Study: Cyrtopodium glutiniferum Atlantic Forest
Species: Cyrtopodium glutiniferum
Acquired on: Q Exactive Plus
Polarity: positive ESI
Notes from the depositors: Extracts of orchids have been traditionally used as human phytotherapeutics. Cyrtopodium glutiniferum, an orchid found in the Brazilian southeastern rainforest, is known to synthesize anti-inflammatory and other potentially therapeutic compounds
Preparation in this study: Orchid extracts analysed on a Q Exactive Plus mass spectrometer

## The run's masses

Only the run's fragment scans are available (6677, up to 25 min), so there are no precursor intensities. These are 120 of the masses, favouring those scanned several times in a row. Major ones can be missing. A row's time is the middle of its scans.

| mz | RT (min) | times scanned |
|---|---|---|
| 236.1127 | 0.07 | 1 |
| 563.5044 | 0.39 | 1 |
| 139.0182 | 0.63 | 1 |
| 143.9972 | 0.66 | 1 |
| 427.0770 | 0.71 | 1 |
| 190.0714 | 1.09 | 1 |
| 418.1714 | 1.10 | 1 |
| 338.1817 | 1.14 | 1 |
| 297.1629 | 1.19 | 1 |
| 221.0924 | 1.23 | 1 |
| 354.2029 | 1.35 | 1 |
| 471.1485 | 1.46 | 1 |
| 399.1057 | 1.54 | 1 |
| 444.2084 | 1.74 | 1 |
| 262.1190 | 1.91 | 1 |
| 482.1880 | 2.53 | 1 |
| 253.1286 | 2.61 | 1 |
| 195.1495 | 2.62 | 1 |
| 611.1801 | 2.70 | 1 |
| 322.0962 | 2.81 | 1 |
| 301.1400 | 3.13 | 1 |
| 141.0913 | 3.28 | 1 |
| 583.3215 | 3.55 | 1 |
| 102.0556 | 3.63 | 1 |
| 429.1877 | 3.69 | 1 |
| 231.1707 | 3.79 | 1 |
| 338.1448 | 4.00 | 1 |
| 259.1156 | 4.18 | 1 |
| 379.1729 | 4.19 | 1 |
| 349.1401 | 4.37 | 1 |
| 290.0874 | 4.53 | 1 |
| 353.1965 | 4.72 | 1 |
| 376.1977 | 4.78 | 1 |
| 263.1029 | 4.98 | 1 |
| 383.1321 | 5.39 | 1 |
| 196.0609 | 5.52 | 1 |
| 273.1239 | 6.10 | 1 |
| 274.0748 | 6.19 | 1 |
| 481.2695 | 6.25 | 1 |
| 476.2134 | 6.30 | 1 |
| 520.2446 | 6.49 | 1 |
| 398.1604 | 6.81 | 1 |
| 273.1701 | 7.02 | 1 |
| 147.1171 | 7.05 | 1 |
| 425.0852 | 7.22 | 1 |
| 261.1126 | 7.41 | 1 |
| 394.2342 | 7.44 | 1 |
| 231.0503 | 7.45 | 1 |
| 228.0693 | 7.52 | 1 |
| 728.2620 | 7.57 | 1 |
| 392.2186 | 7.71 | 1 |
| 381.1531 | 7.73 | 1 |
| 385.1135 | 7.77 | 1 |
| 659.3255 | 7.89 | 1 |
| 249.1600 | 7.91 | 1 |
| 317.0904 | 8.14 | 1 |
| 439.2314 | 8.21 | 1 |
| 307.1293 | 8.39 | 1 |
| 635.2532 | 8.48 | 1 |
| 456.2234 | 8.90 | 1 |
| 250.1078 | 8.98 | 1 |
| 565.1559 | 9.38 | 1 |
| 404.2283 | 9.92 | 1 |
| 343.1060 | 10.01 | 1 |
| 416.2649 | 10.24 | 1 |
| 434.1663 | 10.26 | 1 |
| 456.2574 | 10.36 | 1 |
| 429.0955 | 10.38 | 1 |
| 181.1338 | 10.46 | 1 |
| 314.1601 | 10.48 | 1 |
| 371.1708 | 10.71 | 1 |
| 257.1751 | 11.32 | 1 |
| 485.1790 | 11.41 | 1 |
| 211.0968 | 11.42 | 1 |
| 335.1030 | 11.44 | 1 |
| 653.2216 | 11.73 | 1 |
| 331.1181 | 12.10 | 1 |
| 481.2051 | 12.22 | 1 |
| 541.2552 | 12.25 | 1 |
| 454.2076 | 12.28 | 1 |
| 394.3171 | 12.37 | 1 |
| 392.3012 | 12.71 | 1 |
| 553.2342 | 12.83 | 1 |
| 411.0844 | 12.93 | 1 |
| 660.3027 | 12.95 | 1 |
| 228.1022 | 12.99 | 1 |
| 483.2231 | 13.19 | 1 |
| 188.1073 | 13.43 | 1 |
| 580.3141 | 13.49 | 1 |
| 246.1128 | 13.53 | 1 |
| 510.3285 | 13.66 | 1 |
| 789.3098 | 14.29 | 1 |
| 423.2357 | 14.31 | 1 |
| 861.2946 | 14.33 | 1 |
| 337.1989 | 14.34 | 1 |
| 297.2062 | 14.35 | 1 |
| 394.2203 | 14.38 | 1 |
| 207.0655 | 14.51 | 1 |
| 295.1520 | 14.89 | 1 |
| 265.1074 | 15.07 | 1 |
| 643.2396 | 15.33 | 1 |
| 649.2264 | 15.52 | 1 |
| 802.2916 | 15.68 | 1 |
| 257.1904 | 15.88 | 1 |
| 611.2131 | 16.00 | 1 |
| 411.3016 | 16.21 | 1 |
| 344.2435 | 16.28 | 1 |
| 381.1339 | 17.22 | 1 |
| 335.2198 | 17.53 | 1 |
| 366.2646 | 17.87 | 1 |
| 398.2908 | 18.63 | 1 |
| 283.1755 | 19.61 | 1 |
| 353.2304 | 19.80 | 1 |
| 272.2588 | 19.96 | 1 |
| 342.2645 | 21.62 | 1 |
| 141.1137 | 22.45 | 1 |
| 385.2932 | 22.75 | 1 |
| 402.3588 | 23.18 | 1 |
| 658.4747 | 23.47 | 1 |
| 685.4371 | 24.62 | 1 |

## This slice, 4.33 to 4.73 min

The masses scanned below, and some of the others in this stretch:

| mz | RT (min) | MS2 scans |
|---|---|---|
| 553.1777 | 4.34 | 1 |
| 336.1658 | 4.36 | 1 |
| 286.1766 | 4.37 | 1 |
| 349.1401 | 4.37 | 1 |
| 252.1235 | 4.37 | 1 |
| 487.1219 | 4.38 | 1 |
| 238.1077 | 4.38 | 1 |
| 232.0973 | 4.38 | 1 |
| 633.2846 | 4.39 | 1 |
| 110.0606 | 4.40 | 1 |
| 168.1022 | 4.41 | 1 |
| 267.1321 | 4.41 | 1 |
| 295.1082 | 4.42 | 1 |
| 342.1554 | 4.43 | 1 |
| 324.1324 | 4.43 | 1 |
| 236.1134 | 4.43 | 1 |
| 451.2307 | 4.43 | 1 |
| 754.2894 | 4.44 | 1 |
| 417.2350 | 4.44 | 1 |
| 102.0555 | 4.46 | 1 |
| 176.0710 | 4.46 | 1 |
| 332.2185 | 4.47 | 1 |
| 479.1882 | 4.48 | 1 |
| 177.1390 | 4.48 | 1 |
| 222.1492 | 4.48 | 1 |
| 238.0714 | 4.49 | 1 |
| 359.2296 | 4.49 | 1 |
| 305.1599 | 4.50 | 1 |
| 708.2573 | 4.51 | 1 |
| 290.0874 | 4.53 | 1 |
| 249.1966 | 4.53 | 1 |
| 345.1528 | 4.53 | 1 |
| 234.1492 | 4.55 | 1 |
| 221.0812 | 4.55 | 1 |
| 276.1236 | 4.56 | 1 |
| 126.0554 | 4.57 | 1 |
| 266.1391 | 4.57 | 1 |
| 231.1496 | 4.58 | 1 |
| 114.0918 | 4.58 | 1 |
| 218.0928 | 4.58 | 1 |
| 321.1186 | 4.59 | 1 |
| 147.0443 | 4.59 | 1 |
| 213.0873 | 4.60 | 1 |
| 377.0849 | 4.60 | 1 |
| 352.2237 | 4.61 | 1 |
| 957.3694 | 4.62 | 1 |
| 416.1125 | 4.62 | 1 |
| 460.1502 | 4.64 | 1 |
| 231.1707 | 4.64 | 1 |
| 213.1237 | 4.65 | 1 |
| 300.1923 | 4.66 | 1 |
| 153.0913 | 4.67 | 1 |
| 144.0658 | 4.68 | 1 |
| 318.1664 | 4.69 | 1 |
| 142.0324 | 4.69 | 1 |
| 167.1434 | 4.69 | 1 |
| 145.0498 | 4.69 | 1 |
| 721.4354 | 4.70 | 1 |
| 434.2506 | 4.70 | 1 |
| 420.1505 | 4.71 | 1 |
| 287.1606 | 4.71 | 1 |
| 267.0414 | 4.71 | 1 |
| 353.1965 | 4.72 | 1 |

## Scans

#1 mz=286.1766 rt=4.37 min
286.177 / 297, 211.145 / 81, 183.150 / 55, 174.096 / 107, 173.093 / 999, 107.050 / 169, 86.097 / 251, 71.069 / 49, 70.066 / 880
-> [M+H]+ of C13H23N3O4; a weak lead is Ile-Pro-Gly, CCC(C)C(N)C(=O)N1CCCC1C(=O)NCC(=O)O or something close to it. Likely class: Carboxylic acids and derivatives.
Peaks: m/z 70.066 C4H8N+; m/z 86.097 C5H12N+; m/z 107.050 C7H7O+ (loss of C6H17N3O3); m/z 173.093 C7H13N2O3+ (loss of C6H11NO); m/z 183.150 C10H19N2O+ (loss of C3H5NO3); m/z 211.145 C11H19N2O2+ (loss of C2H5NO2); m/z 286.177 C13H24N3O4+ (precursor)

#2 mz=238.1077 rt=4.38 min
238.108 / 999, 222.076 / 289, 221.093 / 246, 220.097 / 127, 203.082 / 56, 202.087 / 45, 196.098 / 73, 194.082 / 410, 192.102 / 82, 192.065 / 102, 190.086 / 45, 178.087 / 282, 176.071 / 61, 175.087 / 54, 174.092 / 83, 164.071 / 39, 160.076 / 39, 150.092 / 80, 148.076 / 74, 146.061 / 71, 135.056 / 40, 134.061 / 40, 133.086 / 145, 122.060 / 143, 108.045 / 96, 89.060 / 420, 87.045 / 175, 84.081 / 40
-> Ion C12H16NO4+, likely [M+H]+ of C12H15NO4; structure open.
Peaks: m/z 84.081 C5H10N+ (loss of C7H6O4); m/z 87.045 C4H7O2+ (loss of C8H9NO2); m/z 89.060 C4H9O2+ (loss of C8H7NO2); m/z 108.045 C6H6NO+ (loss of C6H10O3); m/z 122.060 C7H8NO+ (loss of C5H8O3); m/z 133.086 C6H13O3+ (loss of C6H3NO); m/z 134.061 C8H8NO+ (loss of C4H8O3); m/z 146.061 C9H8NO+ (loss of C3H8O3); m/z 148.076 C9H10NO+ (loss of C3H6O3); m/z 150.092 C9H12NO+ (loss of C3H4O3); m/z 160.076 C10H10NO+ (loss of C2H6O3); m/z 164.071 C9H10NO2+ (loss of C3H6O2); m/z 174.092 C11H12NO+ (loss of CH2O2 + H2O); m/z 176.071 C10H10NO2+ (loss of C2H6O2); m/z 178.087 C10H12NO2+ (loss of C2H4O2); m/z 192.102 C11H14NO2+ (loss of CH2O2); m/z 194.082 C10H12NO3+ (loss of C2H4O); m/z 196.098 C10H14NO3+ (loss of C2H2O); m/z 202.087 C12H12NO2+ (loss of 2 H2O); m/z 222.076 C11H12NO4+ (loss of CH4); m/z 238.108 C12H16NO4+ (precursor)

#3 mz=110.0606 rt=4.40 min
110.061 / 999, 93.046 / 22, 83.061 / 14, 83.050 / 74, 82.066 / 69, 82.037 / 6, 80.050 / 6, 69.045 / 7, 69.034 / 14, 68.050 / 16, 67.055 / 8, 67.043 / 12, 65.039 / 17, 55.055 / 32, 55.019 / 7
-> The ion is C6H8NO+.
Peaks: m/z 55.019 C3H3O+ (loss of C3H5N); m/z 55.055 C4H7+ (loss of C2HNO); m/z 65.039 C5H5+ (loss of CH3NO); m/z 67.055 C5H7+ (loss of HNCO); m/z 68.050 C4H6N+ (loss of C2H2O); m/z 69.034 C4H5O+ (loss of C2H3N); m/z 80.050 C5H6N+ (loss of CH2O); m/z 82.066 C5H8N+ (loss of CO); m/z 83.050 C5H7O+ (loss of HCN); m/z 110.061 C6H8NO+ (precursor)

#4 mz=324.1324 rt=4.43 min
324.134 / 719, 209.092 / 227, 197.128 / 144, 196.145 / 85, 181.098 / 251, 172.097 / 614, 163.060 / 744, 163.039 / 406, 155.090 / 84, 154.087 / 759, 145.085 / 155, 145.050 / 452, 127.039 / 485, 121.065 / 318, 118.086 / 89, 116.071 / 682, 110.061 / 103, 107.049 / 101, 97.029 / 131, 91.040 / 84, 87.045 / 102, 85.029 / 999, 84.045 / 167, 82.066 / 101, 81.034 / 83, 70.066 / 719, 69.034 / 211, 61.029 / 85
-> Appears at about the same time as scan 1, and together they fit one molecule, C13H23N3O4, as [M+H]+ there and [M+K]+ here. Without that clue: Fragments with one fitting formula: 172.097 C8H14NO3+, 154.087 C8H12NO2+, 127.039 C6H7O3+, 121.065 C8H9O+, 118.086 C5H12NO2+, 116.071 C5H10NO2+, 110.061 C6H8NO+, 107.049 C7H7O+, 97.029 C5H5O2+, 91.040 C3H7O3+, 87.045 C4H7O2+, 85.029 C4H5O2+, 84.045 C4H6NO+, 82.066 C5H8N+, 81.034 C5H5O+, 70.066 C4H8N+, 69.034 C4H5O+, 61.029 C2H5O2+. Often a marker: 84.045 (glutamate or glutamine fragment), 70.066 (proline immonium); isomers are possible.

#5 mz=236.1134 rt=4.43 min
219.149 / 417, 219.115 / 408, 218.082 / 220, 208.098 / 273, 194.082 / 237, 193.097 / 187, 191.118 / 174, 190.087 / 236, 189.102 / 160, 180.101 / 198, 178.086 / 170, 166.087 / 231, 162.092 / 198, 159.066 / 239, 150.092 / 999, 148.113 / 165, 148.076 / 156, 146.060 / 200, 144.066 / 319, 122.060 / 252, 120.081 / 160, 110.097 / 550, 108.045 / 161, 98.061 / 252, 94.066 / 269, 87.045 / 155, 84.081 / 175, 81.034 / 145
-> Ion C9H18NO6+, likely [M+H]+ of C9H17NO6; structure open.

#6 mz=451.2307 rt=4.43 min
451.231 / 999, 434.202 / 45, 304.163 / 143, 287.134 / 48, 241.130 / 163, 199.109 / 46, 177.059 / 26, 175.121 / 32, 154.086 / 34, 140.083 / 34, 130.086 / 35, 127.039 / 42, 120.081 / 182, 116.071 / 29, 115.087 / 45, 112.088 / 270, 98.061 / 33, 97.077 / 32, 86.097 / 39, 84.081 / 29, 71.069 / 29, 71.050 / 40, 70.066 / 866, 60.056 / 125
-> [M+H]+ of C20H30N6O6; a weak lead is Arg-Phe-Glu, NC(N)=NCCCC(N)C(=O)NC(Cc1ccccc1)C(=O)NC(CCC(=O)O)C(=O)O or something close to it.
Peaks: m/z 70.066 C4H8N+; m/z 71.050 C4H7O+; m/z 86.097 C5H12N+; m/z 112.088 C5H10N3+; m/z 115.087 C5H11N2O+; m/z 120.081 C8H10N+; m/z 127.039 C6H7O3+; m/z 130.086 C6H12NO2+; m/z 199.109 C9H15N2O3+; m/z 241.130 C10H17N4O3+; m/z 304.163 C11H22N5O5+ (loss of C9H9NO); m/z 451.231 C20H31N6O6+ (precursor)

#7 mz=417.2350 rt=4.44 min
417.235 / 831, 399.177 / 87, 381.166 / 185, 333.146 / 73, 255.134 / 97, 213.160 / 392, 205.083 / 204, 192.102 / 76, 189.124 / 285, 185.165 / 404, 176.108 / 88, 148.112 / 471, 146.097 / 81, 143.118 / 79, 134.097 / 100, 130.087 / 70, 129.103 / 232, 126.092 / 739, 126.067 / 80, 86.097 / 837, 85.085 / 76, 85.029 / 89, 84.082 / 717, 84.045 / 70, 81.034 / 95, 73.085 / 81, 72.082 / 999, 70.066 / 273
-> Ion formula probably C18H33N4O7+.
Peaks: m/z 70.066 C4H8N+; m/z 72.082 C4H10N+; m/z 81.034 C5H5O+; m/z 84.045 C4H6NO+; m/z 84.082 C5H10N+; m/z 85.029 C4H5O2+; m/z 86.097 C5H12N+; m/z 126.067 C5H8N3O+; m/z 126.092 C7H12NO+; m/z 129.103 C6H13N2O+; m/z 130.087 C6H12NO2+; m/z 134.097 C9H12N+; m/z 143.118 C7H15N2O+; m/z 146.097 C10H12N+; m/z 148.112 C10H14N+; m/z 176.108 C11H14NO+; m/z 185.165 C10H21N2O+; m/z 189.124 C8H17N2O3+; m/z 192.102 C11H14NO2+; m/z 205.083 C7H13N2O5+; m/z 255.134 C12H19N2O4+ (loss of C6H14N2O3); m/z 417.235 C18H33N4O7+ (precursor)

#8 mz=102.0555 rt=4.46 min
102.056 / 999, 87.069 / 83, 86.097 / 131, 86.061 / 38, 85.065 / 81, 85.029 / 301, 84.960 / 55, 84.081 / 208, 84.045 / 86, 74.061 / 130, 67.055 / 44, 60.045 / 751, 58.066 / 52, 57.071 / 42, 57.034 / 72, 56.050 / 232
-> The ion is C4H8NO2+.
Peaks: m/z 56.050 C3H6N+ (loss of CH2O2); m/z 57.034 C3H5O+ (loss of CH3NO); m/z 58.066 C3H8N+ (loss of CO2); m/z 60.045 C2H6NO+ (loss of C2H2O); m/z 74.061 C3H8NO+ (loss of CO); m/z 84.045 C4H6NO+ (loss of H2O); m/z 85.029 C4H5O2+ (loss of NH3); m/z 102.056 C4H8NO2+ (precursor)

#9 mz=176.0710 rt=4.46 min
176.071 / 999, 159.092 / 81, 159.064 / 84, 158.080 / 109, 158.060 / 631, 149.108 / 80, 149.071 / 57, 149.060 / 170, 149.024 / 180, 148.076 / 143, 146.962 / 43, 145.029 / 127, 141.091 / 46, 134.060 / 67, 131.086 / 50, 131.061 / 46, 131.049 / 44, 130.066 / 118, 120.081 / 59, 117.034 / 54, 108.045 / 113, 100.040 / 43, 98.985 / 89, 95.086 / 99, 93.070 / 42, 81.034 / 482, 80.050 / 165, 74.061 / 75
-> The ion is C10H10NO2+.
Peaks: m/z 80.050 C5H6N+ (loss of C5H4O2); m/z 81.034 C5H5O+ (loss of C5H5NO); m/z 93.070 C7H9+ (loss of C3HNO2); m/z 100.040 C4H6NO2+ (loss of C6H4); m/z 108.045 C6H6NO+ (loss of C4H4O); m/z 117.034 C8H5O+ (loss of C2H5NO); m/z 120.081 C8H10N+ (loss of C2O2); m/z 130.066 C9H8N+ (loss of CH2O2); m/z 131.049 C9H7O+ (loss of CH3NO); m/z 134.060 C8H8NO+ (loss of C2H2O); m/z 145.029 C9H5O2+ (loss of CH5N); m/z 148.076 C9H10NO+ (loss of CO); m/z 149.060 C9H9O2+ (loss of HCN); m/z 158.060 C10H8NO+ (loss of H2O); m/z 176.071 C10H10NO2+ (precursor)

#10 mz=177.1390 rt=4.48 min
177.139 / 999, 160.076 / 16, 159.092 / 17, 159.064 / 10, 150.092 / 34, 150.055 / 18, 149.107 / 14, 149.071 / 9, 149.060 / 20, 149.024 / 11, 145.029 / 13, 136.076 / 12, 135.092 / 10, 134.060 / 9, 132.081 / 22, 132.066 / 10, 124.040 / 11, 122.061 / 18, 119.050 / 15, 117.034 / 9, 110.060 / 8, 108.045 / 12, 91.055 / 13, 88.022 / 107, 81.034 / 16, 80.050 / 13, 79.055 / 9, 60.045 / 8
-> Ion formula probably C11H17N2+. This spectrum alone may not be enough to confirm it.

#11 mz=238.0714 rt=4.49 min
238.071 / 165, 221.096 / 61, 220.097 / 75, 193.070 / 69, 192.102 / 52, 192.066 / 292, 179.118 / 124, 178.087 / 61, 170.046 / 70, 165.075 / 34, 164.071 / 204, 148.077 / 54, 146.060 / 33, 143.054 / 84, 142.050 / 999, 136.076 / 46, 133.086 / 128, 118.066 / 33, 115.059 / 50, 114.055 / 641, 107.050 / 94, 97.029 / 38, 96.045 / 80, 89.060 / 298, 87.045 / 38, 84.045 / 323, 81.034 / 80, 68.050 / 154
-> Tentatively O=C(CN1C(=O)CCC1C(=O)O)c1ccco1 (C11H11NO5, [M+H]+). Likely class: Carboxylic acids and derivatives.
Peaks: m/z 68.050 C4H6N+ (loss of C7H6O5); m/z 81.034 C5H5O+ (loss of C6H7NO4); m/z 84.045 C4H6NO+ (loss of C7H6O4); m/z 96.045 C5H6NO+ (loss of C6H6O4); m/z 107.050 C7H7O+ (loss of C4H5NO4); m/z 114.055 C5H8NO2+ (loss of C6H4O3); m/z 136.076 C8H10NO+ (loss of C3H2O4); m/z 142.050 C6H8NO3+ (loss of C5H4O2); m/z 148.077 C9H10NO+ (loss of C2H2O4); m/z 164.071 C9H10NO2+ (loss of C2H2O3); m/z 170.046 C7H8NO4+ (loss of C4H4O); m/z 192.066 C10H10NO3+ (loss of CH2O2); m/z 238.071 C11H12NO5+ (precursor)
Chance of each structure for C11H11NO5 [M+H]+: 0.67 O=C(CN1C(=O)CCC1C(=O)O)c1ccco1; 0.33 not listed

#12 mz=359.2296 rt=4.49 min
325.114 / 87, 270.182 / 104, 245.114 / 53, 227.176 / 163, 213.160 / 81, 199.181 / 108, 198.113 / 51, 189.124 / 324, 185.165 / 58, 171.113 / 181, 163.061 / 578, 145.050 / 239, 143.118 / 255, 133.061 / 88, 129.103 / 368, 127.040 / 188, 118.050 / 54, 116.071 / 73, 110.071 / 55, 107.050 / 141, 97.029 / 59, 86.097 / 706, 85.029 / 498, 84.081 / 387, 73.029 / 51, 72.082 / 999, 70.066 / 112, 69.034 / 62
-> Ion C16H31N4O5+, likely [M+H]+ of C16H30N4O5; structure open. A better scan would help confirm this.
Peaks: m/z 69.034 C4H5O+; m/z 70.066 C4H8N+; m/z 72.082 C4H10N+; m/z 73.029 C3H5O2+; m/z 84.081 C5H10N+; m/z 85.029 C4H5O2+; m/z 86.097 C5H12N+; m/z 97.029 C5H5O2+; m/z 107.050 C7H7O+; m/z 110.071 C5H8N3+; m/z 116.071 C5H10NO2+; m/z 118.050 C4H8NO3+; m/z 127.040 C6H7O3+; m/z 129.103 C6H13N2O+; m/z 133.061 C4H9N2O3+; m/z 143.118 C7H15N2O+; m/z 145.050 C6H9O4+; m/z 163.061 C6H11O5+ (loss of C10H20N4); m/z 171.113 C8H15N2O2+ (loss of C8H16N2O3); m/z 185.165 C10H21N2O+ (loss of C6H10N2O4); m/z 189.124 C8H17N2O3+ (loss of C8H14N2O2); m/z 198.113 C10H16NO3+ (loss of C6H15N3O2); m/z 199.181 C11H23N2O+ (loss of C5H8N2O4); m/z 213.160 C11H21N2O2+ (loss of C5H10N2O3); m/z 227.176 C12H23N2O2+ (loss of C4H8N2O3); m/z 245.114 C10H17N2O5+ (loss of C6H14N2)

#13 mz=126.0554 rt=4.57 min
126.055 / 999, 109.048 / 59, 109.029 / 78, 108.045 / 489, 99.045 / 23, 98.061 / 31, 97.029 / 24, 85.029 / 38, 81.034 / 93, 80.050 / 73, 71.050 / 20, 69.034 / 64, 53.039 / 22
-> The ion is C6H8NO2+.
Peaks: m/z 53.039 C4H5+ (loss of C2H3NO2); m/z 69.034 C4H5O+ (loss of C2H3NO); m/z 71.050 C4H7O+ (loss of C2HNO); m/z 80.050 C5H6N+ (loss of CH2O2); m/z 81.034 C5H5O+ (loss of CH3NO); m/z 85.029 C4H5O2+ (loss of C2H3N); m/z 97.029 C5H5O2+ (loss of CH3N); m/z 98.061 C5H8NO+ (loss of CO); m/z 99.045 C5H7O2+ (loss of HCN); m/z 108.045 C6H6NO+ (loss of H2O); m/z 109.029 C6H5O2+ (loss of NH3); m/z 126.055 C6H8NO2+ (precursor)

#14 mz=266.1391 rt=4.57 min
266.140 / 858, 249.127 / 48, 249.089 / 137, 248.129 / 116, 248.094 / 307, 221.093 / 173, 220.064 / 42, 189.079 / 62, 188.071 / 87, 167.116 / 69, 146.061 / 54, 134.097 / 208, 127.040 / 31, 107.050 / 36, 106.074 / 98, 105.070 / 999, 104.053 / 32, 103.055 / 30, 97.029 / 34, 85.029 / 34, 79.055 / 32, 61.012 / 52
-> The ion is C14H20NO4+.
Peaks: m/z 105.070 C8H9+ (loss of C6H11NO4); m/z 134.097 C9H12N+ (loss of C5H8O4); m/z 146.061 C9H8NO+ (loss of C5H12O3); m/z 188.071 C11H10NO2+; m/z 248.129 C14H18NO3+ (loss of H2O); m/z 266.140 C14H20NO4+ (precursor)

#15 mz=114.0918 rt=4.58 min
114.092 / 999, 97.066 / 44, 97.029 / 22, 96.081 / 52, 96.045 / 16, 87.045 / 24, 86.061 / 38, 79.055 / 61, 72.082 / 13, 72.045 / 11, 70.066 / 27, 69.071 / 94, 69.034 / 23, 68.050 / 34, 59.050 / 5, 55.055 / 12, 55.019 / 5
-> The ion is C6H12NO+.
Peaks: m/z 55.019 C3H3O+ (loss of C3H9N); m/z 55.055 C4H7+ (loss of C2H5NO); m/z 59.050 C3H7O+ (loss of C3H5N); m/z 68.050 C4H6N+ (loss of C2H6O); m/z 69.034 C4H5O+ (loss of C2H7N); m/z 69.071 C5H9+ (loss of CH3NO); m/z 70.066 C4H8N+ (loss of C2H4O); m/z 72.045 C3H6NO+ (loss of C3H6); m/z 72.082 C4H10N+ (loss of C2H2O); m/z 79.055 C6H7+ (loss of H2O + NH3); m/z 86.061 C4H8NO+ (loss of C2H4); m/z 96.081 C6H10N+ (loss of H2O); m/z 97.066 C6H9O+ (loss of NH3); m/z 114.092 C6H12NO+ (precursor)

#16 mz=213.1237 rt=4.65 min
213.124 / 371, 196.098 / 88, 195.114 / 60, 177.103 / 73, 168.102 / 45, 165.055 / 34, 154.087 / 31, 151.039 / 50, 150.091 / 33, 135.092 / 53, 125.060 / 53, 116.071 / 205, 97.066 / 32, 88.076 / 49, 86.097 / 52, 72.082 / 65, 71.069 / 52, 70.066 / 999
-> The ion is C10H17N2O3+. Likely class: Carboxylic acids and derivatives.
Peaks: m/z 70.066 C4H8N+ (loss of C6H9NO3); m/z 72.082 C4H10N+ (loss of C6H7NO3); m/z 86.097 C5H12N+ (loss of C5H5NO3); m/z 88.076 C4H10NO+ (loss of C6H7NO2); m/z 116.071 C5H10NO2+ (loss of C5H7NO); m/z 125.060 C7H9O2+ (loss of C3H8N2O); m/z 135.092 C8H11N2+ (loss of C2H6O3); m/z 168.102 C9H14NO2+ (loss of CH3NO); m/z 177.103 C10H13N2O+ (loss of 2 H2O); m/z 195.114 C10H15N2O2+ (loss of H2O); m/z 196.098 C10H14NO3+ (loss of NH3); m/z 213.124 C10H17N2O3+ (precursor)

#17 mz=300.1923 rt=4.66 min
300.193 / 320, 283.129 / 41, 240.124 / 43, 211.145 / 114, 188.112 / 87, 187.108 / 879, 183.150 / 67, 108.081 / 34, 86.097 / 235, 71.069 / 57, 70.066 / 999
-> Ion C14H26N3O4+, likely [M+H]+ of C14H25N3O4; structure open.
Peaks: m/z 70.066 C4H8N+; m/z 86.097 C5H12N+; m/z 183.150 C10H19N2O+ (loss of C4H7NO3); m/z 187.108 C8H15N2O3+ (loss of C6H11NO); m/z 211.145 C11H19N2O2+ (loss of C3H7NO2); m/z 240.124 C12H18NO4+ (loss of C2H8N2); m/z 300.193 C14H26N3O4+ (precursor)
Chance of each structure for C14H25N3O4 [M+H]+: 0.16 Ile-Pro-Ala, CCC(C)C(N)C(=O)N1CCCC1C(=O)NC(C)C(=O)O; 0.11 Leu-Pro-Ala, CC(C)CC(N)C(=O)N1CCCC1C(=O)NC(C)C(=O)O; 0.73 not listed

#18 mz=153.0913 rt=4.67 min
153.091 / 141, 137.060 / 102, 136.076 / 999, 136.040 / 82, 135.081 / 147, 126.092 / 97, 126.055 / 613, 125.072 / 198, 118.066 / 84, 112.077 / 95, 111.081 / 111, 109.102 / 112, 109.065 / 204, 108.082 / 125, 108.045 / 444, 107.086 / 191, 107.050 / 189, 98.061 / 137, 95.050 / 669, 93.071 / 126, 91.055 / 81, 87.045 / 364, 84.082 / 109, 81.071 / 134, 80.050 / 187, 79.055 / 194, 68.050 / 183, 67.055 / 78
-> Mass differences fit H2O to 135.081, CH2O2 to 107.086, C2H6O to 107.050, C2H4O2 to 93.071. Fragments with one fitting formula: 135.081 C9H11O+, 125.072 C6H9N2O+, 112.077 C6H10NO+, 111.081 C7H11O+, 109.102 C8H13+, 109.065 C7H9O+, 108.082 C7H10N+, 108.045 C6H6NO+, 107.086 C8H11+, 107.050 C7H7O+, 98.061 C5H8NO+, 95.050 C6H7O+, 93.071 C7H9+, 91.055 C7H7+, 87.045 C4H7O2+, 84.082 C5H10N+, 81.071 C6H9+, 80.050 C5H6N+, 79.055 C6H7+, 67.055 C5H7+.

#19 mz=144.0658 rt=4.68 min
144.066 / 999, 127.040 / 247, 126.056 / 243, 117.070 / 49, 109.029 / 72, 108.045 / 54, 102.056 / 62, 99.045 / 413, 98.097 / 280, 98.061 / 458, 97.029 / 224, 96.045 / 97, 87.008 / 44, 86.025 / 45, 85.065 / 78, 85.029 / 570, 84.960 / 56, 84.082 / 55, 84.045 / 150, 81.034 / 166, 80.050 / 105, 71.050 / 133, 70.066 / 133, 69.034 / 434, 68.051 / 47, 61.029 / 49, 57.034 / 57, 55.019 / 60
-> The ion is C6H10NO3+.
Peaks: m/z 55.019 C3H3O+ (loss of C3H7NO2); m/z 57.034 C3H5O+ (loss of C3H5NO2); m/z 61.029 C2H5O2+ (loss of C4H5NO); m/z 68.051 C4H6N+ (loss of C2H4O3); m/z 69.034 C4H5O+ (loss of C2H5NO2); m/z 70.066 C4H8N+ (loss of C2H2O3); m/z 71.050 C4H7O+ (loss of C2H3NO2); m/z 80.050 C5H6N+ (loss of CH2O2 + H2O); m/z 81.034 C5H5O+ (loss of CH5NO2); m/z 84.045 C4H6NO+ (loss of C2H4O2); m/z 85.029 C4H5O2+ (loss of C2H5NO); m/z 85.065 C5H9O+ (loss of CHNO2); m/z 86.025 C3H4NO2+ (loss of C3H6O); m/z 87.008 C3H3O3+ (loss of C3H7N); m/z 96.045 C5H6NO+ (loss of CH4O2); m/z 97.029 C5H5O2+ (loss of CH5NO); m/z 98.061 C5H8NO+ (loss of CH2O2); m/z 99.045 C5H7O2+ (loss of CH3NO); m/z 102.056 C4H8NO2+ (loss of C2H2O); m/z 108.045 C6H6NO+ (loss of 2 H2O); m/z 109.029 C6H5O2+ (loss of H2O + NH3); m/z 126.056 C6H8NO2+ (loss of H2O); m/z 127.040 C6H7O3+ (loss of NH3); m/z 144.066 C6H10NO3+ (precursor)

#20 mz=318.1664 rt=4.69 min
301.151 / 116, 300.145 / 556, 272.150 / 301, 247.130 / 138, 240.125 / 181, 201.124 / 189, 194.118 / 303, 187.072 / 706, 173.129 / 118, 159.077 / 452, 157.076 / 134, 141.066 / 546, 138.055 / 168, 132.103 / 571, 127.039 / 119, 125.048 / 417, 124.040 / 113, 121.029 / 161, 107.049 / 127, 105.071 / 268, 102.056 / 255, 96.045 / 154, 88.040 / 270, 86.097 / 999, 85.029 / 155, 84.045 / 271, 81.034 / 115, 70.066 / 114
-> Ion formula probably C13H24N3O6+. This spectrum alone may not be enough to confirm it.
Peaks: m/z 70.066 C4H8N+; m/z 81.034 C5H5O+; m/z 84.045 C4H6NO+; m/z 85.029 C4H5O2+; m/z 86.097 C5H12N+; m/z 88.040 C3H6NO2+; m/z 96.045 C5H6NO+; m/z 102.056 C4H8NO2+; m/z 105.071 C8H9+; m/z 107.049 C7H7O+; m/z 121.029 C7H5O2+; m/z 124.040 C6H6NO2+ (loss of C7H18N2O4); m/z 125.048 C6H7NO2+•; m/z 127.039 C6H7O3+ (loss of C7H17N3O3); m/z 132.103 C6H14NO2+ (loss of C7H10N2O4); m/z 138.055 C7H8NO2+ (loss of C6H16N2O4); m/z 141.066 C6H9N2O2+ (loss of C7H15NO4); m/z 157.076 C10H9N2+; m/z 159.077 C6H11N2O3+ (loss of C7H13NO3); m/z 173.129 C8H17N2O2+ (loss of C5H7NO4); m/z 187.072 C7H11N2O4+ (loss of C6H13NO2); m/z 194.118 C11H16NO2+ (loss of C2H8N2O4); m/z 201.124 C9H17N2O3+ (loss of C4H7NO3); m/z 240.125 C12H18NO4+ (loss of CH6N2O2); m/z 247.130 C10H19N2O5+ (loss of C3H5NO)

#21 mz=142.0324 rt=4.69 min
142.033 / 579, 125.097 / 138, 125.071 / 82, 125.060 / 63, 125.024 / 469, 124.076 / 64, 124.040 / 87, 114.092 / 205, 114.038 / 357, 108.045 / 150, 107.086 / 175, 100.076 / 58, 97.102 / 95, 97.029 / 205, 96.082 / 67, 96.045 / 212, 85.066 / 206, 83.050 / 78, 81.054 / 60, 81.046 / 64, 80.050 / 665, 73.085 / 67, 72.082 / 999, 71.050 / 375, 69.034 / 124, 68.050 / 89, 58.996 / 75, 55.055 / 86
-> The ion is C6H8NOS+.

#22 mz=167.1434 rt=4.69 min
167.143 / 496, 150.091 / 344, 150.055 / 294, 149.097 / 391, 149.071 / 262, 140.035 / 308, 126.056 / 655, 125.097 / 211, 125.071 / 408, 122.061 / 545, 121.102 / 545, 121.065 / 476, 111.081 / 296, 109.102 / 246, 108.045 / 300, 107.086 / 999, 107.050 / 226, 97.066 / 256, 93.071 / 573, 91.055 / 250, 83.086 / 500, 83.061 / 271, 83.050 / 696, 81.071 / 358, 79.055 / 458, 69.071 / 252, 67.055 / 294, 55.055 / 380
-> Ion C11H19O+, likely [M+H]+ of C11H18O; structure open.
Peaks: m/z 55.055 C4H7+ (loss of C7H12O); m/z 67.055 C5H7+ (loss of C6H12O); m/z 69.071 C5H9+ (loss of C6H10O); m/z 79.055 C6H7+ (loss of C5H12O); m/z 81.071 C6H9+ (loss of C5H10O); m/z 83.050 C5H7O+ (loss of C6H12); m/z 83.086 C6H11+ (loss of C5H8O); m/z 91.055 C7H7+; m/z 93.071 C7H9+ (loss of C4H10O); m/z 97.066 C6H9O+ (loss of C5H10); m/z 107.086 C8H11+ (loss of C3H8O); m/z 109.102 C8H13+ (loss of C3H6O); m/z 111.081 C7H11O+ (loss of C4H8); m/z 121.102 C9H13+ (loss of C2H6O); m/z 125.097 C8H13O+ (loss of C3H6); m/z 167.143 C11H19O+ (precursor)

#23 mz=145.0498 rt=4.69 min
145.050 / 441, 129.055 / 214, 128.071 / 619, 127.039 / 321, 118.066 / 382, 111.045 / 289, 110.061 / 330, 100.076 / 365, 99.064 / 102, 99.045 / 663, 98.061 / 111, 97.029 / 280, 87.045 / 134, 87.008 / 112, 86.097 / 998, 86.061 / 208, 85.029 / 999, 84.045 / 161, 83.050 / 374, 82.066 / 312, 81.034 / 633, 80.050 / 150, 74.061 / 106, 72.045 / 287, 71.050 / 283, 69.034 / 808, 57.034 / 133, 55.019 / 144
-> Mass differences fit H2O to 127.039, CH2O2 to 99.045, C2H4O2 to 85.029, CH2O2 + H2O to 81.034. Fragments with one fitting formula: 129.055 C6H9O3+, 127.039 C6H7O3+, 111.045 C6H7O2+, 110.061 C6H8NO+, 99.045 C5H7O2+, 97.029 C5H5O2+, 87.045 C4H7O2+, 87.008 C3H3O3+, 85.029 C4H5O2+, 84.045 C4H6NO+, 83.050 C5H7O+, 82.066 C5H8N+, 81.034 C5H5O+, 80.050 C5H6N+, 72.045 C3H6NO+, 71.050 C4H7O+, 69.034 C4H5O+. Often a marker: 84.045 (glutamate or glutamine fragment); isomers are possible.

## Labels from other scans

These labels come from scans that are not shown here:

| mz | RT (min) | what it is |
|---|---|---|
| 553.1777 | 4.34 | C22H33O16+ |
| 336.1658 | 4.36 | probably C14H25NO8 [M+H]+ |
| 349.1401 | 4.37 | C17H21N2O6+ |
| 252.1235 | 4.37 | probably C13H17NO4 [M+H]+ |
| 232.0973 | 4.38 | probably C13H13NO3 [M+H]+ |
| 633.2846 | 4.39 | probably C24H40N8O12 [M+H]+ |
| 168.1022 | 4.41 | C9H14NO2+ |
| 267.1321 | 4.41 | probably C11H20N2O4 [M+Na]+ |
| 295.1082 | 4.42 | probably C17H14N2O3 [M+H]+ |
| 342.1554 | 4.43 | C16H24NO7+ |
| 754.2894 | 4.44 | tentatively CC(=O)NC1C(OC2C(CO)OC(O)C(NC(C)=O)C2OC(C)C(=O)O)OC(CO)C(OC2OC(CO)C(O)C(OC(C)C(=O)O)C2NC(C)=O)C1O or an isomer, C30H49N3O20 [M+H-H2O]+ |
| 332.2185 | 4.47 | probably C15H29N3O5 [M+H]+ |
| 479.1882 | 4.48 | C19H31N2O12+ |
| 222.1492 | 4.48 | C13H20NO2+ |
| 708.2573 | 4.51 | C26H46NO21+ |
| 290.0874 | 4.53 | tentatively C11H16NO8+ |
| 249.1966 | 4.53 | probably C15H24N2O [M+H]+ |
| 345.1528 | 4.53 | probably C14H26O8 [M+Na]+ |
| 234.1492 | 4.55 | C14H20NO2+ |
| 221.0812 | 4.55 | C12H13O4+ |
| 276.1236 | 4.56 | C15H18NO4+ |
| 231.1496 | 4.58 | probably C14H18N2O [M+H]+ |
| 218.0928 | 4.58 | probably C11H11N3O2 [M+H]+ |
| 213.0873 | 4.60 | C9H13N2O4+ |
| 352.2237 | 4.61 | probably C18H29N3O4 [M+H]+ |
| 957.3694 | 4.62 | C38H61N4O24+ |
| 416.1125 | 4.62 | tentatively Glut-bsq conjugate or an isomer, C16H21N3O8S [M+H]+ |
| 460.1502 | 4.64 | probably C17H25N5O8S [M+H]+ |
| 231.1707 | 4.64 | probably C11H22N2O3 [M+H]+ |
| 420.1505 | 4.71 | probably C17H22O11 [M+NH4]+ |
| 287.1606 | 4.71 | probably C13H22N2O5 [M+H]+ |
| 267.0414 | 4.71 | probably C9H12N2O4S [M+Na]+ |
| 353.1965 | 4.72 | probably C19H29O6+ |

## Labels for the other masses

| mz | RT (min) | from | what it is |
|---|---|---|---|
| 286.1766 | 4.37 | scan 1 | tentatively Ile-Pro-Gly or an isomer, C13H23N3O4 [M+H]+ |
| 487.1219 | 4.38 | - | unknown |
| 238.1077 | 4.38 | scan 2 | probably C12H15NO4 [M+H]+ |
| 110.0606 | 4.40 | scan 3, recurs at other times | C6H8NO+ (perhaps background, or a peak's tail) |
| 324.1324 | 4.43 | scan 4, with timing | probably [M+K]+ of the molecule that gives 286.1766 (tentatively Ile-Pro-Gly or an isomer) |
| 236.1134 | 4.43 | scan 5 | probably C9H17NO6 [M+H]+ |
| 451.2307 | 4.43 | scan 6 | tentatively Arg-Phe-Glu or an isomer, C20H30N6O6 [M+H]+ |
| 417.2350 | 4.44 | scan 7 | tentatively C18H33N4O7+ |
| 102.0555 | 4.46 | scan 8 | C4H8NO2+ |
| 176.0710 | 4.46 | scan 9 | C10H10NO2+ |
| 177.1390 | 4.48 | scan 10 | tentatively C11H17N2+ |
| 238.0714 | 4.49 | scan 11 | tentatively O=C(CN1C(=O)CCC1C(=O)O)c1ccco1, C11H11NO5 [M+H]+ |
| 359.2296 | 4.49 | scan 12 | probably C16H30N4O5 [M+H]+ |
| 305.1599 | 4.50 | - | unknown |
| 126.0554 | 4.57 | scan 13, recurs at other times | C6H8NO2+ (perhaps background, or a peak's tail) |
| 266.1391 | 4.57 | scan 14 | C14H20NO4+ |
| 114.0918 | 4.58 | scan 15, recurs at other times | C6H12NO+ (perhaps background, or a peak's tail) |
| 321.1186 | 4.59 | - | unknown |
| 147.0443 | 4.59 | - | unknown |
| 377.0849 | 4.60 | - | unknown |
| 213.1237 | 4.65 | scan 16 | C10H17N2O3+ |
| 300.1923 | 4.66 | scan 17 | probably C14H25N3O4 [M+H]+ |
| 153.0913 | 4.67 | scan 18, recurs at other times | unknown (perhaps background, or a peak's tail) |
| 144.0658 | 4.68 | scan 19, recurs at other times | C6H10NO3+ (perhaps background, or a peak's tail) |
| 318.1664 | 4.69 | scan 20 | tentatively C13H24N3O6+ |
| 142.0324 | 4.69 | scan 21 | probably C6H8NOS+ |
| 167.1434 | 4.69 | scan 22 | probably C11H18O [M+H]+ |
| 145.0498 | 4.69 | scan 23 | unknown |
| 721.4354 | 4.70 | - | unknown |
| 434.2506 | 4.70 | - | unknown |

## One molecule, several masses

- At 4.37 min, 2 masses probably come from one molecule, tentatively Ile-Pro-Gly or an isomer (C13H23N3O4): 286.1766 [M+H]+ and 324.1324 [M+K]+.